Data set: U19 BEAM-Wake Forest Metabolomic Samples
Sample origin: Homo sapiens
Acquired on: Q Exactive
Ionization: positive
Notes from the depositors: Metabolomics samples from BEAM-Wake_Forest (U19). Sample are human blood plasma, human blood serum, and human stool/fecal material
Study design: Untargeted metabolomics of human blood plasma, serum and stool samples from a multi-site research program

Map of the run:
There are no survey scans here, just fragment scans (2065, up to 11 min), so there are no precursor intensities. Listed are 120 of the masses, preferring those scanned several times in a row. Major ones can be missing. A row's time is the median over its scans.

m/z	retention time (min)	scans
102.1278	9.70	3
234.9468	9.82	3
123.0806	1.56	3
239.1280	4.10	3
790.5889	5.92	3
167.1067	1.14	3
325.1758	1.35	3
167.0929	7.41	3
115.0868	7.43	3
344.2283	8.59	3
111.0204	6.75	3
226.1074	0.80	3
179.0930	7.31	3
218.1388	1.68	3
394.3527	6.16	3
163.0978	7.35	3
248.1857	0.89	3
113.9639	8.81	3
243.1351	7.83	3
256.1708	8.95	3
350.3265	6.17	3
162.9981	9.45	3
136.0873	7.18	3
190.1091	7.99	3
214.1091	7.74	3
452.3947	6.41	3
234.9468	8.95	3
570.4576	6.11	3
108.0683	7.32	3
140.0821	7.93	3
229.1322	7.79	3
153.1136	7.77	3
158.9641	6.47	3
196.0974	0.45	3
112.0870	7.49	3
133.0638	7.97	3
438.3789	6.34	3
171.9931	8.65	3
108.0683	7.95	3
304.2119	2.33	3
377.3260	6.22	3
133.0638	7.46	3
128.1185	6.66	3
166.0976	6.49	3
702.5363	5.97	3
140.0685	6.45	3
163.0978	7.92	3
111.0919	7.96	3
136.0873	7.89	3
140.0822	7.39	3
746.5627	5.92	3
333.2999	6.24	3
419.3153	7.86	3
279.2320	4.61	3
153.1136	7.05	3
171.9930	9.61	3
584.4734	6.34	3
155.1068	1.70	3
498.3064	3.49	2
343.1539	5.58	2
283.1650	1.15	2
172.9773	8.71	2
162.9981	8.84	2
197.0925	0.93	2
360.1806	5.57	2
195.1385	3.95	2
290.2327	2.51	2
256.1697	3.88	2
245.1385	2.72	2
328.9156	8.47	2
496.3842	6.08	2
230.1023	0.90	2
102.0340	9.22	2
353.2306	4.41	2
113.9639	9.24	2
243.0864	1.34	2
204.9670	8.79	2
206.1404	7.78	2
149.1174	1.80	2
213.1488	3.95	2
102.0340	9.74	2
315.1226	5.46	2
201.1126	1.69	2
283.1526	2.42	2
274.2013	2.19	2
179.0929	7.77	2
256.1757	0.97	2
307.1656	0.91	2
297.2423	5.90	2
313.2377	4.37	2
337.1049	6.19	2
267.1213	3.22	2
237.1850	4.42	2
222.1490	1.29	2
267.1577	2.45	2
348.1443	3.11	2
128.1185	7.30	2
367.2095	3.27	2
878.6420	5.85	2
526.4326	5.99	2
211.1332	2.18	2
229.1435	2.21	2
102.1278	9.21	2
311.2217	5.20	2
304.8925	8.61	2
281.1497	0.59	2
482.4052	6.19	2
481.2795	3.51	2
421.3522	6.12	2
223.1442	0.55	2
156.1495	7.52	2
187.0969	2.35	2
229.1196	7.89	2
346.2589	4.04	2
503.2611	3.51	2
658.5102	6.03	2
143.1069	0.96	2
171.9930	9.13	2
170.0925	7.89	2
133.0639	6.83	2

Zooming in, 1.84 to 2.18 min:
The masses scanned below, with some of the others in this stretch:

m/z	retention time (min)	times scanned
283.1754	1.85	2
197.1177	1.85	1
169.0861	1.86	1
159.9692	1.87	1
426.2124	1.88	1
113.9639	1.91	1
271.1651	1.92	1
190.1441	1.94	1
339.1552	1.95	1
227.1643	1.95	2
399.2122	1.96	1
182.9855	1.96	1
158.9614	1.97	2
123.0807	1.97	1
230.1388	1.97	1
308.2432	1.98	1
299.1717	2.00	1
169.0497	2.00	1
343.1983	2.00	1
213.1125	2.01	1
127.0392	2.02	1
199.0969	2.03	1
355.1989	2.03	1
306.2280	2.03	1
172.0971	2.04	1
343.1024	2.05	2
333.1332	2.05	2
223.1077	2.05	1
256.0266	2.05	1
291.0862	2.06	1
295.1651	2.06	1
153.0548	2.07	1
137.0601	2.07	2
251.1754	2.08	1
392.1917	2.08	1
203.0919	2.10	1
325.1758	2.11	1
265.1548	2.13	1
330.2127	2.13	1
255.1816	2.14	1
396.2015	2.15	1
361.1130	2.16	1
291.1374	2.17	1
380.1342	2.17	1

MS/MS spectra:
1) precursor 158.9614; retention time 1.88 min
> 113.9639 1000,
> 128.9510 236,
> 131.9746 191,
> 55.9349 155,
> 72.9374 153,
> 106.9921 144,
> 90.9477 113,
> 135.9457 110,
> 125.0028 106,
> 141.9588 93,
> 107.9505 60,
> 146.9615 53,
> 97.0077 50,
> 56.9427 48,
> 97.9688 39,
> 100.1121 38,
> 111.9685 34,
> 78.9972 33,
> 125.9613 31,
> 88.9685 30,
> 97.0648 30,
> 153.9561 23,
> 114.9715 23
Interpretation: Likely salt cluster ion. (p = 0.80)

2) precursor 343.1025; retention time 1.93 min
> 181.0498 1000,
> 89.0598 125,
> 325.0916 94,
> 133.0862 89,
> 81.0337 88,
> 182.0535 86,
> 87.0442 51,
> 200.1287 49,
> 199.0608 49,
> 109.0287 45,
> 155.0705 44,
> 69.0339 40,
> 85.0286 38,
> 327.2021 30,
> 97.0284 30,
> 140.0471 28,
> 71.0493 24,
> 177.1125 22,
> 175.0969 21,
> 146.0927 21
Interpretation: Tentatively COc1cc(C(=O)OCC2OC(O)C(O)C(O)C2O)cc(OC)c1O or a related isomer (C15H20O10, [M+H-H2O]+). (p = 0.51).
Peak assignments:
  m/z 325.0916 C15H17O8+ loss of H2O
  m/z 199.0608 C9H11O5+
  m/z 181.0498 C9H9O4+
  m/z 155.0705 C8H11O3+
  m/z 133.0862 C6H13O3+
  m/z 109.0287 C6H5O2+
  m/z 89.0598 C4H9O2+
  m/z 87.0442 C4H7O2+
  m/z 81.0337 C5H5O+
Chance of each structure for C15H20O10 [M+H-H2O]+:
  COc1cc(C(=O)OCC2OC(O)C(O)C(O)C2O)cc(OC)c1O: 0.38
  Benzoic acid + 1O, 2MeO, O-Hex, COc1cc(C(=O)OC2OC(CO)C(O)C(O)C2O)cc(OC)c1O: 0.09
  none of these: 0.53

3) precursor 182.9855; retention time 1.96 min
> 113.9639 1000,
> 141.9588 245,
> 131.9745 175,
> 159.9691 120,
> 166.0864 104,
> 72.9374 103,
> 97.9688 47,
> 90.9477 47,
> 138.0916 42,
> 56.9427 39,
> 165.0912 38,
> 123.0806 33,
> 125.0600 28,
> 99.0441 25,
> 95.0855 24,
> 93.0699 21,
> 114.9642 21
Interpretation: Likely inorganic or metal-containing ion. (p = 0.80)

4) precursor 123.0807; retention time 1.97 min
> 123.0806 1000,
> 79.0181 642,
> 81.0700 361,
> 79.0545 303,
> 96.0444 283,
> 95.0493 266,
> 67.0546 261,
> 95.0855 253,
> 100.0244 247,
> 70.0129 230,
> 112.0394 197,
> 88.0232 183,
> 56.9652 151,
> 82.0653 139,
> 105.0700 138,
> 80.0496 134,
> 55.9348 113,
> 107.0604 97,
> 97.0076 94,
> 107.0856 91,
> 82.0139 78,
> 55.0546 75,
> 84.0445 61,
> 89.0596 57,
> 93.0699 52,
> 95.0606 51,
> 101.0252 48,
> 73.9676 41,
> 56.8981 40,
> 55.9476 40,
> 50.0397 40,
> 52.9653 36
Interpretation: Likely formula C8H10O ([M+H]+, ion C8H11O+). (p = 0.83).
Peak assignments:
  m/z 123.0806 C8H11O+ (precursor)
  m/z 105.0700 C8H9+ loss of H2O
  m/z 95.0855 C7H11+ loss of CO
  m/z 95.0493 C6H7O+ loss of C2H4
  m/z 93.0699 C7H9+ loss of CH2O
  m/z 81.0700 C6H9+ loss of C2H2O
  m/z 79.0545 C6H7+ loss of C2H4O
  m/z 79.0181 C5H3O+ loss of C3H8
  m/z 67.0546 C5H7+ loss of C3H4O
  m/z 55.0546 C4H7+ loss of C4H4O
Chance of each structure for C8H10O [M+H]+:
  1-Phenylethanol, CC(O)c1ccccc1: 0.12
  2-Phenylethanol, OCCc1ccccc1: 0.05
  2-Methylbenzyl alcohol, Cc1ccccc1CO: 0.05
  none of these: 0.78

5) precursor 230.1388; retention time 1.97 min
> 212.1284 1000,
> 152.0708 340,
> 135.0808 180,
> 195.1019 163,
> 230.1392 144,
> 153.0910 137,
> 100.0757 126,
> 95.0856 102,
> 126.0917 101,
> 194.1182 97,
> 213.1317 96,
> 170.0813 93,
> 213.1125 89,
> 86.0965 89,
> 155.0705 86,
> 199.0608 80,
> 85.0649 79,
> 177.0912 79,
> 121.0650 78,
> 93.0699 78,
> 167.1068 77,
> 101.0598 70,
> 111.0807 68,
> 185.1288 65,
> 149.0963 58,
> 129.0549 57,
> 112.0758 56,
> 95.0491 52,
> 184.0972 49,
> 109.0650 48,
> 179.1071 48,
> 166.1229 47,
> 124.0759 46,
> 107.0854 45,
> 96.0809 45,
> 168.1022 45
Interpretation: The ion is C11H20NO4+. (p = 0.95).
Peak assignments:
  m/z 230.1392 C11H20NO4+ (precursor)
  m/z 213.1125 C11H17O4+ loss of NH3
  m/z 212.1284 C11H18NO3+ loss of H2O
  m/z 195.1019 C11H15O3+ loss of H2O + NH3
  m/z 194.1182 C11H16NO2+ loss of 2 H2O
  m/z 184.0972 C9H14NO3+ loss of C2H6O
  m/z 177.0912 C11H13O2+ loss of 2 H2O + NH3
  m/z 170.0813 C8H12NO3+ loss of C3H8O
  m/z 168.1022 C9H14NO2+ loss of C2H6O2
  m/z 167.1068 C10H15O2+ loss of CH5NO2
  m/z 166.1229 C10H16NO+ loss of CH2O2 + H2O
  m/z 155.0705 C8H11O3+ loss of C3H9NO
  m/z 153.0910 C9H13O2+ loss of C2H7NO2
  m/z 152.0708 C8H10NO2+
  m/z 149.0963 C10H13O+
  m/z 135.0808 C9H11O+
  m/z 129.0549 C6H9O3+
  m/z 126.0917 C7H12NO+
  m/z 124.0759 C7H10NO+
  m/z 121.0650 C8H9O+
  m/z 112.0758 C6H10NO+
  m/z 111.0807 C7H11O+
  m/z 109.0650 C7H9O+
  m/z 107.0854 C8H11+
  m/z 101.0598 C5H9O2+
  m/z 100.0757 C5H10NO+
  m/z 96.0809 C6H10N+
  m/z 95.0856 C7H11+
  m/z 95.0491 C6H7O+
  m/z 93.0699 C7H9+
  m/z 86.0965 C5H12N+
  m/z 85.0649 C5H9O+

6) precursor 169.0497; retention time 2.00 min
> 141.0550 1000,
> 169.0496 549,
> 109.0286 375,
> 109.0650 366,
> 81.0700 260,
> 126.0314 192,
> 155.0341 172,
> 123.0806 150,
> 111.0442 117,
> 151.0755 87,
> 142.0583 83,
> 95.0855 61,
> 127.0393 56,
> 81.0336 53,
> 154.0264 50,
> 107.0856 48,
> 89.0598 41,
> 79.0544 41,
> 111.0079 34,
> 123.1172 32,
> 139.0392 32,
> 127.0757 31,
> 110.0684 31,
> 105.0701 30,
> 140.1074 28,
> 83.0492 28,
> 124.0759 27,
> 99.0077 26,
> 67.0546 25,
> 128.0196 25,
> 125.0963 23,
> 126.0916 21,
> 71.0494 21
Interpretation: Likely formula C8H8O4 ([M+H]+, ion C8H9O4+). (p = 0.95).
Peak assignments:
  m/z 169.0496 C8H9O4+ (precursor)
  m/z 155.0341 C7H7O4+ loss of CH2
  m/z 141.0550 C7H9O3+ loss of CO
  m/z 127.0393 C6H7O3+ loss of C2H2O
  m/z 126.0314 C6H6O3+•
  m/z 111.0442 C6H7O2+ loss of C2H2O2
  m/z 109.0286 C6H5O2+ loss of C2H4O2
  m/z 81.0700 C6H9+ loss of C2O4
  m/z 81.0336 C5H5O+ loss of C3H4O3
  m/z 79.0544 C6H7+ loss of C2H2O4
Chance of each structure for C8H8O4 [M+H]+:
  2,6-Dimethoxyquinone, COC1=CC(=O)C=C(OC)C1=O: 0.18
  2,5-Dimethoxy-1,4-benzoquinone, COC1=CC(=O)C(OC)=CC1=O: 0.14
  4,5-dimethoxycyclohexa-3,5-diene-1,2-dione, COC1=CC(=O)C(=O)C=C1OC: 0.05
  3,5-dimethoxycyclohexa-3,5-diene-1,2-dione, COC1=CC(=O)C(=O)C(OC)=C1: 0.04
  none of these: 0.59

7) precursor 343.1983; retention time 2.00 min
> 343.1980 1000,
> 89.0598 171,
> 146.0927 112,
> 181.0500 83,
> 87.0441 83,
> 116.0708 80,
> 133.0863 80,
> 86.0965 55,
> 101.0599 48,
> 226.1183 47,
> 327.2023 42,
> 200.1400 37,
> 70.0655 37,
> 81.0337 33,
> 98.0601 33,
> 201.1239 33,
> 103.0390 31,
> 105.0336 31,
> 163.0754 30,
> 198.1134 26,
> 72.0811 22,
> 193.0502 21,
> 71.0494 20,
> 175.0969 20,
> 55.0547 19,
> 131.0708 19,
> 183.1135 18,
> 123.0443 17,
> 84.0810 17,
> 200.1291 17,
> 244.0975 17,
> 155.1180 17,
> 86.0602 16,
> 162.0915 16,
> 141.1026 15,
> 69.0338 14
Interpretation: Likely formula C15H26N4O5 ([M+H]+, ion C15H27N4O5+). This scan alone may not settle the call. (p = 0.74).
Peak assignments:
  m/z 343.1980 C15H27N4O5+ (precursor)
  m/z 226.1183 C10H16N3O3+
  m/z 201.1239 C9H17N2O3+
  m/z 200.1400 C9H18N3O2+
  m/z 200.1291 C10H18NO3+
  m/z 198.1134 C10H16NO3+
  m/z 183.1135 C9H15N2O2+
  m/z 181.0500 C9H9O4+
  m/z 175.0969 C8H15O4+
  m/z 163.0754 C10H11O2+
  m/z 162.0915 C10H12NO+
  m/z 155.1180 C8H15N2O+
  m/z 146.0927 C5H12N3O2+
  m/z 141.1026 C7H13N2O+
  m/z 133.0863 C6H13O3+
  m/z 131.0708 C6H11O3+
  m/z 123.0443 C7H7O2+
  m/z 116.0708 C5H10NO2+
  m/z 105.0336 C7H5O+
  m/z 103.0390 C4H7O3+
  m/z 101.0599 C5H9O2+
  m/z 98.0601 C5H8NO+
  m/z 89.0598 C4H9O2+
  m/z 87.0441 C4H7O2+
  m/z 86.0965 C5H12N+
  m/z 86.0602 C4H8NO+
  m/z 84.0810 C5H10N+
  m/z 81.0337 C5H5O+
  m/z 72.0811 C4H10N+
  m/z 71.0494 C4H7O+
  m/z 70.0655 C4H8N+
  m/z 69.0338 C4H5O+
  m/z 55.0547 C4H7+

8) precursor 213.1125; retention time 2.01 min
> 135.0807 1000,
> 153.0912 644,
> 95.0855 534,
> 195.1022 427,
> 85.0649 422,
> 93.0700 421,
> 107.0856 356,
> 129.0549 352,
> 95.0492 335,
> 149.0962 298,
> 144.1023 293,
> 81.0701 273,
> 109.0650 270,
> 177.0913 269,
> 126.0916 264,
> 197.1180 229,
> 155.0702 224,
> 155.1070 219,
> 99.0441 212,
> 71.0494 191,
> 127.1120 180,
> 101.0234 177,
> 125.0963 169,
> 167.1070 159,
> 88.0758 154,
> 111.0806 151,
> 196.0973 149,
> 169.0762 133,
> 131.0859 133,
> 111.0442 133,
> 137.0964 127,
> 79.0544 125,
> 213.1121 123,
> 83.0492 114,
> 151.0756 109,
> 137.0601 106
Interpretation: The ion is C11H17O4+. (p = 1.00).
Peak assignments:
  m/z 213.1121 C11H17O4+ (precursor)
  m/z 195.1022 C11H15O3+ loss of H2O
  m/z 177.0913 C11H13O2+ loss of 2 H2O
  m/z 167.1070 C10H15O2+ loss of CH2O2
  m/z 155.1070 C9H15O2+ loss of C2H2O2
  m/z 155.0702 C8H11O3+ loss of C3H6O
  m/z 153.0912 C9H13O2+ loss of C2H4O2
  m/z 151.0756 C9H11O2+ loss of C2H6O2
  m/z 149.0962 C10H13O+ loss of CH2O2 + H2O
  m/z 137.0964 C9H13O+ loss of C2H4O3
  m/z 137.0601 C8H9O2+ loss of C3H8O2
  m/z 135.0807 C9H11O+ loss of C2H6O3
  m/z 131.0859 C10H11+
  m/z 129.0549 C6H9O3+ loss of C5H8O
  m/z 127.1120 C8H15O+ loss of C3H2O3
  m/z 125.0963 C8H13O+ loss of C3H4O3
  m/z 111.0806 C7H11O+
  m/z 111.0442 C6H7O2+
  m/z 109.0650 C7H9O+
  m/z 107.0856 C8H11+
  m/z 101.0234 C4H5O3+
  m/z 99.0441 C5H7O2+
  m/z 95.0855 C7H11+
  m/z 95.0492 C6H7O+
  m/z 93.0700 C7H9+
  m/z 85.0649 C5H9O+
  m/z 83.0492 C5H7O+
  m/z 81.0701 C6H9+
  m/z 79.0544 C6H7+
  m/z 71.0494 C4H7O+

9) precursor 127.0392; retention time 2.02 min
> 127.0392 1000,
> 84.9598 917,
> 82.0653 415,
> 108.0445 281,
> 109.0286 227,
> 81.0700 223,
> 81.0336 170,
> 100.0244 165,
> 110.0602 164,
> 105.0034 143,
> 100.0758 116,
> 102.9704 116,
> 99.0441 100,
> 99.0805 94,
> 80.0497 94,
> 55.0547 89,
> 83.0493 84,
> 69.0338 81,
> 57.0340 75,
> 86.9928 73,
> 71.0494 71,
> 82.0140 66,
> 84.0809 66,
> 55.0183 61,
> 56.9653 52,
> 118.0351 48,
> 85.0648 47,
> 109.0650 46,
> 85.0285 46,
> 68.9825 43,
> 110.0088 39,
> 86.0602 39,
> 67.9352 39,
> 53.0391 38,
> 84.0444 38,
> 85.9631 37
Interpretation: Tentative composition C6H7O3+. This scan alone may not settle the call. Some main peaks are unassigned, so the spectrum may be mixed.

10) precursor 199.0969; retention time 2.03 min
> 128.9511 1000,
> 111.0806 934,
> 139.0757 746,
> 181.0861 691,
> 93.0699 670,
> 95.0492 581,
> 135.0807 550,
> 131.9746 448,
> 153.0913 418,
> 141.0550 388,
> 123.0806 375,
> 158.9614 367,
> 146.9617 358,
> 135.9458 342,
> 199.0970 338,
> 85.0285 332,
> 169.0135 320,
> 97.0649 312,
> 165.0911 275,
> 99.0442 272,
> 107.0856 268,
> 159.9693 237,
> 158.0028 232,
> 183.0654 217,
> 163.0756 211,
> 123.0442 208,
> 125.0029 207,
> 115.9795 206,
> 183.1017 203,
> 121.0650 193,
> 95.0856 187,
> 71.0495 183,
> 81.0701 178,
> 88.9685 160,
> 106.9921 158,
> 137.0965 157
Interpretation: The ion is C10H15O4+. (p = 0.99).
Peak assignments:
  m/z 199.0970 C10H15O4+ (precursor)
  m/z 183.0654 C9H11O4+ loss of CH4
  m/z 181.0861 C10H13O3+ loss of H2O
  m/z 163.0756 C10H11O2+ loss of 2 H2O
  m/z 153.0913 C9H13O2+ loss of CH2O2
  m/z 141.0550 C7H9O3+ loss of C3H6O
  m/z 139.0757 C8H11O2+ loss of C2H4O2
  m/z 137.0965 C9H13O+ loss of CH2O3
  m/z 135.0807 C9H11O+ loss of CH2O2 + H2O
  m/z 123.0806 C8H11O+ loss of C2H4O3
  m/z 123.0442 C7H7O2+ loss of C3H8O2
  m/z 121.0650 C8H9O+ loss of C2H6O3
  m/z 111.0806 C7H11O+ loss of C3H4O3
  m/z 107.0856 C8H11+ loss of C2H4O4
  m/z 99.0442 C5H7O2+
  m/z 97.0649 C6H9O+
  m/z 95.0856 C7H11+
  m/z 95.0492 C6H7O+
  m/z 93.0699 C7H9+
  m/z 85.0285 C4H5O2+
  m/z 81.0701 C6H9+
  m/z 71.0495 C4H7O+
Chance of each structure for C10H14O4 [M+H]+:
  1-(2-methyl-5-oxooxolan-2-yl)pentane-1,4-dione, CC(=O)CCC(=O)C1(C)CCC(=O)O1: 0.14
  none of these: 0.86

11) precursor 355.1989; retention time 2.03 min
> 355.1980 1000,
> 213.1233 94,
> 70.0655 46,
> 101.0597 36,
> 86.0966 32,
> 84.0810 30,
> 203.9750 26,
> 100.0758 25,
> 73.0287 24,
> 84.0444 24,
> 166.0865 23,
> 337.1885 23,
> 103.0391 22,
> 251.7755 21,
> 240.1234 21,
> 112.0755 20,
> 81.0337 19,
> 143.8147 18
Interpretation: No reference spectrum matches. Ranked ion formulas (unconfirmed): C14H32N2O6P+, score 0.29. Precursor loses H2O to 337.1885. Small ions: 166.0865 C9H12NO2+, 112.0755 C6H10NO+, 103.0391 C4H7O3+, 101.0597 C5H9O2+, 100.0758 C5H10NO+, 86.0966 C5H12N+, 84.0810 C5H10N+, 84.0444 C4H6NO+, 81.0337 C5H5O+, 73.0287 C3H5O2+, 70.0655 C4H8N+. Often a marker: 86.0966 (leucine or isoleucine immonium), 84.0810 (lysine or pipecolate immonium), 84.0444 (glutamate or glutamine fragment); isomers are possible.

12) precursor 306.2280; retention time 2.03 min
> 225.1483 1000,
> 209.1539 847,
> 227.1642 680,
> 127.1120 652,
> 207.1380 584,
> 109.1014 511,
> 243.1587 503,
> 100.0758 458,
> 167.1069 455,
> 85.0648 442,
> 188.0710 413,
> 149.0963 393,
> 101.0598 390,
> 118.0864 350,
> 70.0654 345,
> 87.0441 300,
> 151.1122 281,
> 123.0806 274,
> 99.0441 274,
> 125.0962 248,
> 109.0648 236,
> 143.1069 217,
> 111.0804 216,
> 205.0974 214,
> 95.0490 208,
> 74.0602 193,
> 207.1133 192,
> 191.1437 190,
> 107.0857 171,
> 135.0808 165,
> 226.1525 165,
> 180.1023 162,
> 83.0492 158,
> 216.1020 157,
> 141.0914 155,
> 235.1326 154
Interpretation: Tentative composition C15H32NO5+. (p = 0.63).
Peak assignments:
  m/z 243.1587 C13H23O4+
  m/z 227.1642 C13H23O3+
  m/z 225.1483 C13H21O3+
  m/z 209.1539 C13H21O2+
  m/z 207.1380 C13H19O2+
  m/z 191.1437 C13H19O+
  m/z 167.1069 C10H15O2+
  m/z 151.1122 C10H15O+
  m/z 149.0963 C10H13O+
  m/z 143.1069 C8H15O2+
  m/z 141.0914 C8H13O2+
  m/z 135.0808 C9H11O+
  m/z 127.1120 C8H15O+
  m/z 125.0962 C8H13O+
  m/z 123.0806 C8H11O+
  m/z 111.0804 C7H11O+
  m/z 109.1014 C8H13+
  m/z 109.0648 C7H9O+
  m/z 107.0857 C8H11+
  m/z 101.0598 C5H9O2+
  m/z 99.0441 C5H7O2+
  m/z 95.0490 C6H7O+
  m/z 87.0441 C4H7O2+
  m/z 85.0648 C5H9O+
  m/z 83.0492 C5H7O+

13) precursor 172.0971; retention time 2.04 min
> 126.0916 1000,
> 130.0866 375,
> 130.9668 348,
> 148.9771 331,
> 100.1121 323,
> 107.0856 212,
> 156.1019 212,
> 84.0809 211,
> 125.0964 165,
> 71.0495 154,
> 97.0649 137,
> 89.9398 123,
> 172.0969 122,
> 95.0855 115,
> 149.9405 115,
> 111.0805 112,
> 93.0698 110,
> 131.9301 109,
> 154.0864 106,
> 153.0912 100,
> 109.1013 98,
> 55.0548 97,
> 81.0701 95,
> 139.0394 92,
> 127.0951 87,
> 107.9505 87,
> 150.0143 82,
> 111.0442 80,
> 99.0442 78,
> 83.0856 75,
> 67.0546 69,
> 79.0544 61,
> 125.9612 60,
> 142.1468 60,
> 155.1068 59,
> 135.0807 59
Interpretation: The ion is C8H14NO3+. (p = 0.98).
Peak assignments:
  m/z 172.0969 C8H14NO3+ (precursor)
  m/z 154.0864 C8H12NO2+ loss of H2O
  m/z 130.0866 C6H12NO2+ loss of C2H2O
  m/z 126.0916 C7H12NO+ loss of CH2O2
  m/z 111.0805 C7H11O+ loss of CH3NO2
  m/z 111.0442 C6H7O2+ loss of C2H7NO
  m/z 100.1121 C6H14N+ loss of C2O3
  m/z 99.0442 C5H7O2+ loss of C3H7NO
  m/z 97.0649 C6H9O+ loss of C2H5NO2
  m/z 95.0855 C7H11+ loss of CH3NO3
  m/z 93.0698 C7H9+ loss of CH5NO3
  m/z 84.0809 C5H10N+ loss of C3H4O3
  m/z 83.0856 C6H11+ loss of C2H3NO3
  m/z 81.0701 C6H9+ loss of C2H5NO3
  m/z 79.0544 C6H7+ loss of C2H7NO3
  m/z 71.0495 C4H7O+
  m/z 67.0546 C5H7+
  m/z 55.0548 C4H7+

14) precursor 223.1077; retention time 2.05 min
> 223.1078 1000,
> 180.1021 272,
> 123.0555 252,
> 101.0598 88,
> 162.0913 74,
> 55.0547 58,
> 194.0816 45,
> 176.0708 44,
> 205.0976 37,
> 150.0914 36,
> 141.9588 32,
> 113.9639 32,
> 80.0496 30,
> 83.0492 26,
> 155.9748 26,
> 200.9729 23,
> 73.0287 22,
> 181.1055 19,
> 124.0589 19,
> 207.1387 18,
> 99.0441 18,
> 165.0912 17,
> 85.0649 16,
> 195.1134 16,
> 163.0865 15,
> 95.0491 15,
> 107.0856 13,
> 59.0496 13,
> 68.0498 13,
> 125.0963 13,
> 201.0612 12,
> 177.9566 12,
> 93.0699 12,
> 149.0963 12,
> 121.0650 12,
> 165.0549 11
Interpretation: The ion is C11H15N2O3+. (p = 0.95).
Peak assignments:
  m/z 223.1078 C11H15N2O3+ (precursor)
  m/z 205.0976 C11H13N2O2+ loss of H2O
  m/z 195.1134 C10H15N2O2+ loss of CO
  m/z 194.0816 C10H12NO3+ loss of CH3N
  m/z 180.1021 C10H14NO2+ loss of HNCO
  m/z 176.0708 C10H10NO2+ loss of CH5NO
  m/z 165.0912 C10H13O2+ loss of CH2N2O
  m/z 165.0549 C9H9O3+ loss of C2H6N2
  m/z 163.0865 C9H11N2O+ loss of C2H4O2
  m/z 162.0913 C10H12NO+ loss of CH3NO2
  m/z 150.0914 C9H12NO+ loss of C2H3NO2
  m/z 149.0963 C10H13O+ loss of CH2N2O2
  m/z 125.0963 C8H13O+ loss of C3H2N2O2
  m/z 123.0555 C6H7N2O+
  m/z 121.0650 C8H9O+
  m/z 107.0856 C8H11+
  m/z 101.0598 C5H9O2+
  m/z 99.0441 C5H7O2+
  m/z 95.0491 C6H7O+
  m/z 93.0699 C7H9+
  m/z 85.0649 C5H9O+
  m/z 83.0492 C5H7O+
  m/z 80.0496 C5H6N+
  m/z 73.0287 C3H5O2+
  m/z 68.0498 C4H6N+
  m/z 59.0496 C3H7O+
  m/z 55.0547 C4H7+

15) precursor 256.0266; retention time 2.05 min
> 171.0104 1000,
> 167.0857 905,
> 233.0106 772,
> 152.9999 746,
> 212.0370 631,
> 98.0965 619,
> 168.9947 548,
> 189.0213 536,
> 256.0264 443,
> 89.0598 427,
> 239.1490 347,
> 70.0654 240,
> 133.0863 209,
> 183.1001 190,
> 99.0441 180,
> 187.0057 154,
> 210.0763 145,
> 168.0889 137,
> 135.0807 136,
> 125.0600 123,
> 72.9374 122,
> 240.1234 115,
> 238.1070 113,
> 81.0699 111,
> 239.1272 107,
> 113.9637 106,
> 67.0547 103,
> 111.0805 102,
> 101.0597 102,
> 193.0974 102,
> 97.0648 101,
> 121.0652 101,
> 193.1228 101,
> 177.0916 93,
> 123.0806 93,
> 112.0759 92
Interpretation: Reads as iron adduct ion (FeC9H14NO4+). This scan alone may not settle the call. (p = 0.82)

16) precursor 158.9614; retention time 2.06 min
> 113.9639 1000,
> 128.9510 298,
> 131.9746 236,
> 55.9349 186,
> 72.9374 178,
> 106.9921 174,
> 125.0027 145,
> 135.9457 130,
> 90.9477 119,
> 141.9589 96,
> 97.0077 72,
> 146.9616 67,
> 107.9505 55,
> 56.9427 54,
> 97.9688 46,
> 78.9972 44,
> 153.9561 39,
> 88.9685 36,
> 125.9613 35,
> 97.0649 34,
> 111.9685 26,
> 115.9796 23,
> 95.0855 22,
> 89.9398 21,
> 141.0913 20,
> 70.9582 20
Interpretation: Likely salt cluster ion. (p = 0.80)

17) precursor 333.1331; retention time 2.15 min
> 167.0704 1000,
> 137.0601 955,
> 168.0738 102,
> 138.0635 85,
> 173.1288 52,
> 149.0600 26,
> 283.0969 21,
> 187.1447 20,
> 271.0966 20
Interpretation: The ion is C18H21O6+. (p = 1.00).
Peak assignments:
  m/z 167.0704 C9H11O3+
  m/z 137.0601 C8H9O2+

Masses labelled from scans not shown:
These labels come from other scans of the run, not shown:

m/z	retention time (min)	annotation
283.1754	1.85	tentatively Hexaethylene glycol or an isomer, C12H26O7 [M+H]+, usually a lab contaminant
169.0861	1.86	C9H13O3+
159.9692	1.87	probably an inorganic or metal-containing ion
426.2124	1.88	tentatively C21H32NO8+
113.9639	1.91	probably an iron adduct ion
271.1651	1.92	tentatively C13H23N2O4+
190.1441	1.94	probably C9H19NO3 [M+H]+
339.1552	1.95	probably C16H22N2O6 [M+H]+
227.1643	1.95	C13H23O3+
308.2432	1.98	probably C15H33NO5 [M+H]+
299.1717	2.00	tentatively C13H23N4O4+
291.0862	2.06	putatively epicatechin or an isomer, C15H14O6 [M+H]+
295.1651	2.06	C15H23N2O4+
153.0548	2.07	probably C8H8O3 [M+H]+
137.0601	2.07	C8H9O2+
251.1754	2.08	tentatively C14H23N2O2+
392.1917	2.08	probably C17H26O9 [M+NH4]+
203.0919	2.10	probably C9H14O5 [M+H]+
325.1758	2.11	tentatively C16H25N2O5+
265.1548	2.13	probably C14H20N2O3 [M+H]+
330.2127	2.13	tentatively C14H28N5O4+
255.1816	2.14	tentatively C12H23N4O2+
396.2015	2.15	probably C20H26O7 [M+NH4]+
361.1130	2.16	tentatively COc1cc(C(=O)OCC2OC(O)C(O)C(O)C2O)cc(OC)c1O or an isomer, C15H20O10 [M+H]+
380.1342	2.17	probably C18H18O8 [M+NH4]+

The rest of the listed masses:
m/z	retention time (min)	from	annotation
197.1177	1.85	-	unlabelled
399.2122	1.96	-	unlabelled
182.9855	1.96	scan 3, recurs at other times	probably an inorganic or metal-containing ion (perhaps background, or a peak's tail)
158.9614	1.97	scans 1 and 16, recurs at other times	probably a salt cluster ion (perhaps background, or a peak's tail)
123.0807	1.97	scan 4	probably C8H10O [M+H]+
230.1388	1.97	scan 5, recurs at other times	C11H20NO4+ (perhaps background, or a peak's tail)
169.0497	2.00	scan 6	probably C8H8O4 [M+H]+
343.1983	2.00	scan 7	probably C15H26N4O5 [M+H]+
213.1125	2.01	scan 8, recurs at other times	C11H17O4+ (perhaps background, or a peak's tail)
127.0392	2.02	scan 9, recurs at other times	tentatively C6H7O3+ (the spectrum may be mixed) (perhaps background, or a peak's tail)
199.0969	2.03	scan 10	C10H15O4+
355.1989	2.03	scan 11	unlabelled
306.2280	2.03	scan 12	tentatively C15H32NO5+
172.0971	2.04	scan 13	C8H14NO3+
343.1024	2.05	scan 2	tentatively COc1cc(C(=O)OCC2OC(O)C(O)C(O)C2O)cc(OC)c1O or an isomer, C15H20O10 [M+H-H2O]+
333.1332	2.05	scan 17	C18H21O6+
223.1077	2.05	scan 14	C11H15N2O3+
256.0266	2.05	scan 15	probably an iron adduct ion
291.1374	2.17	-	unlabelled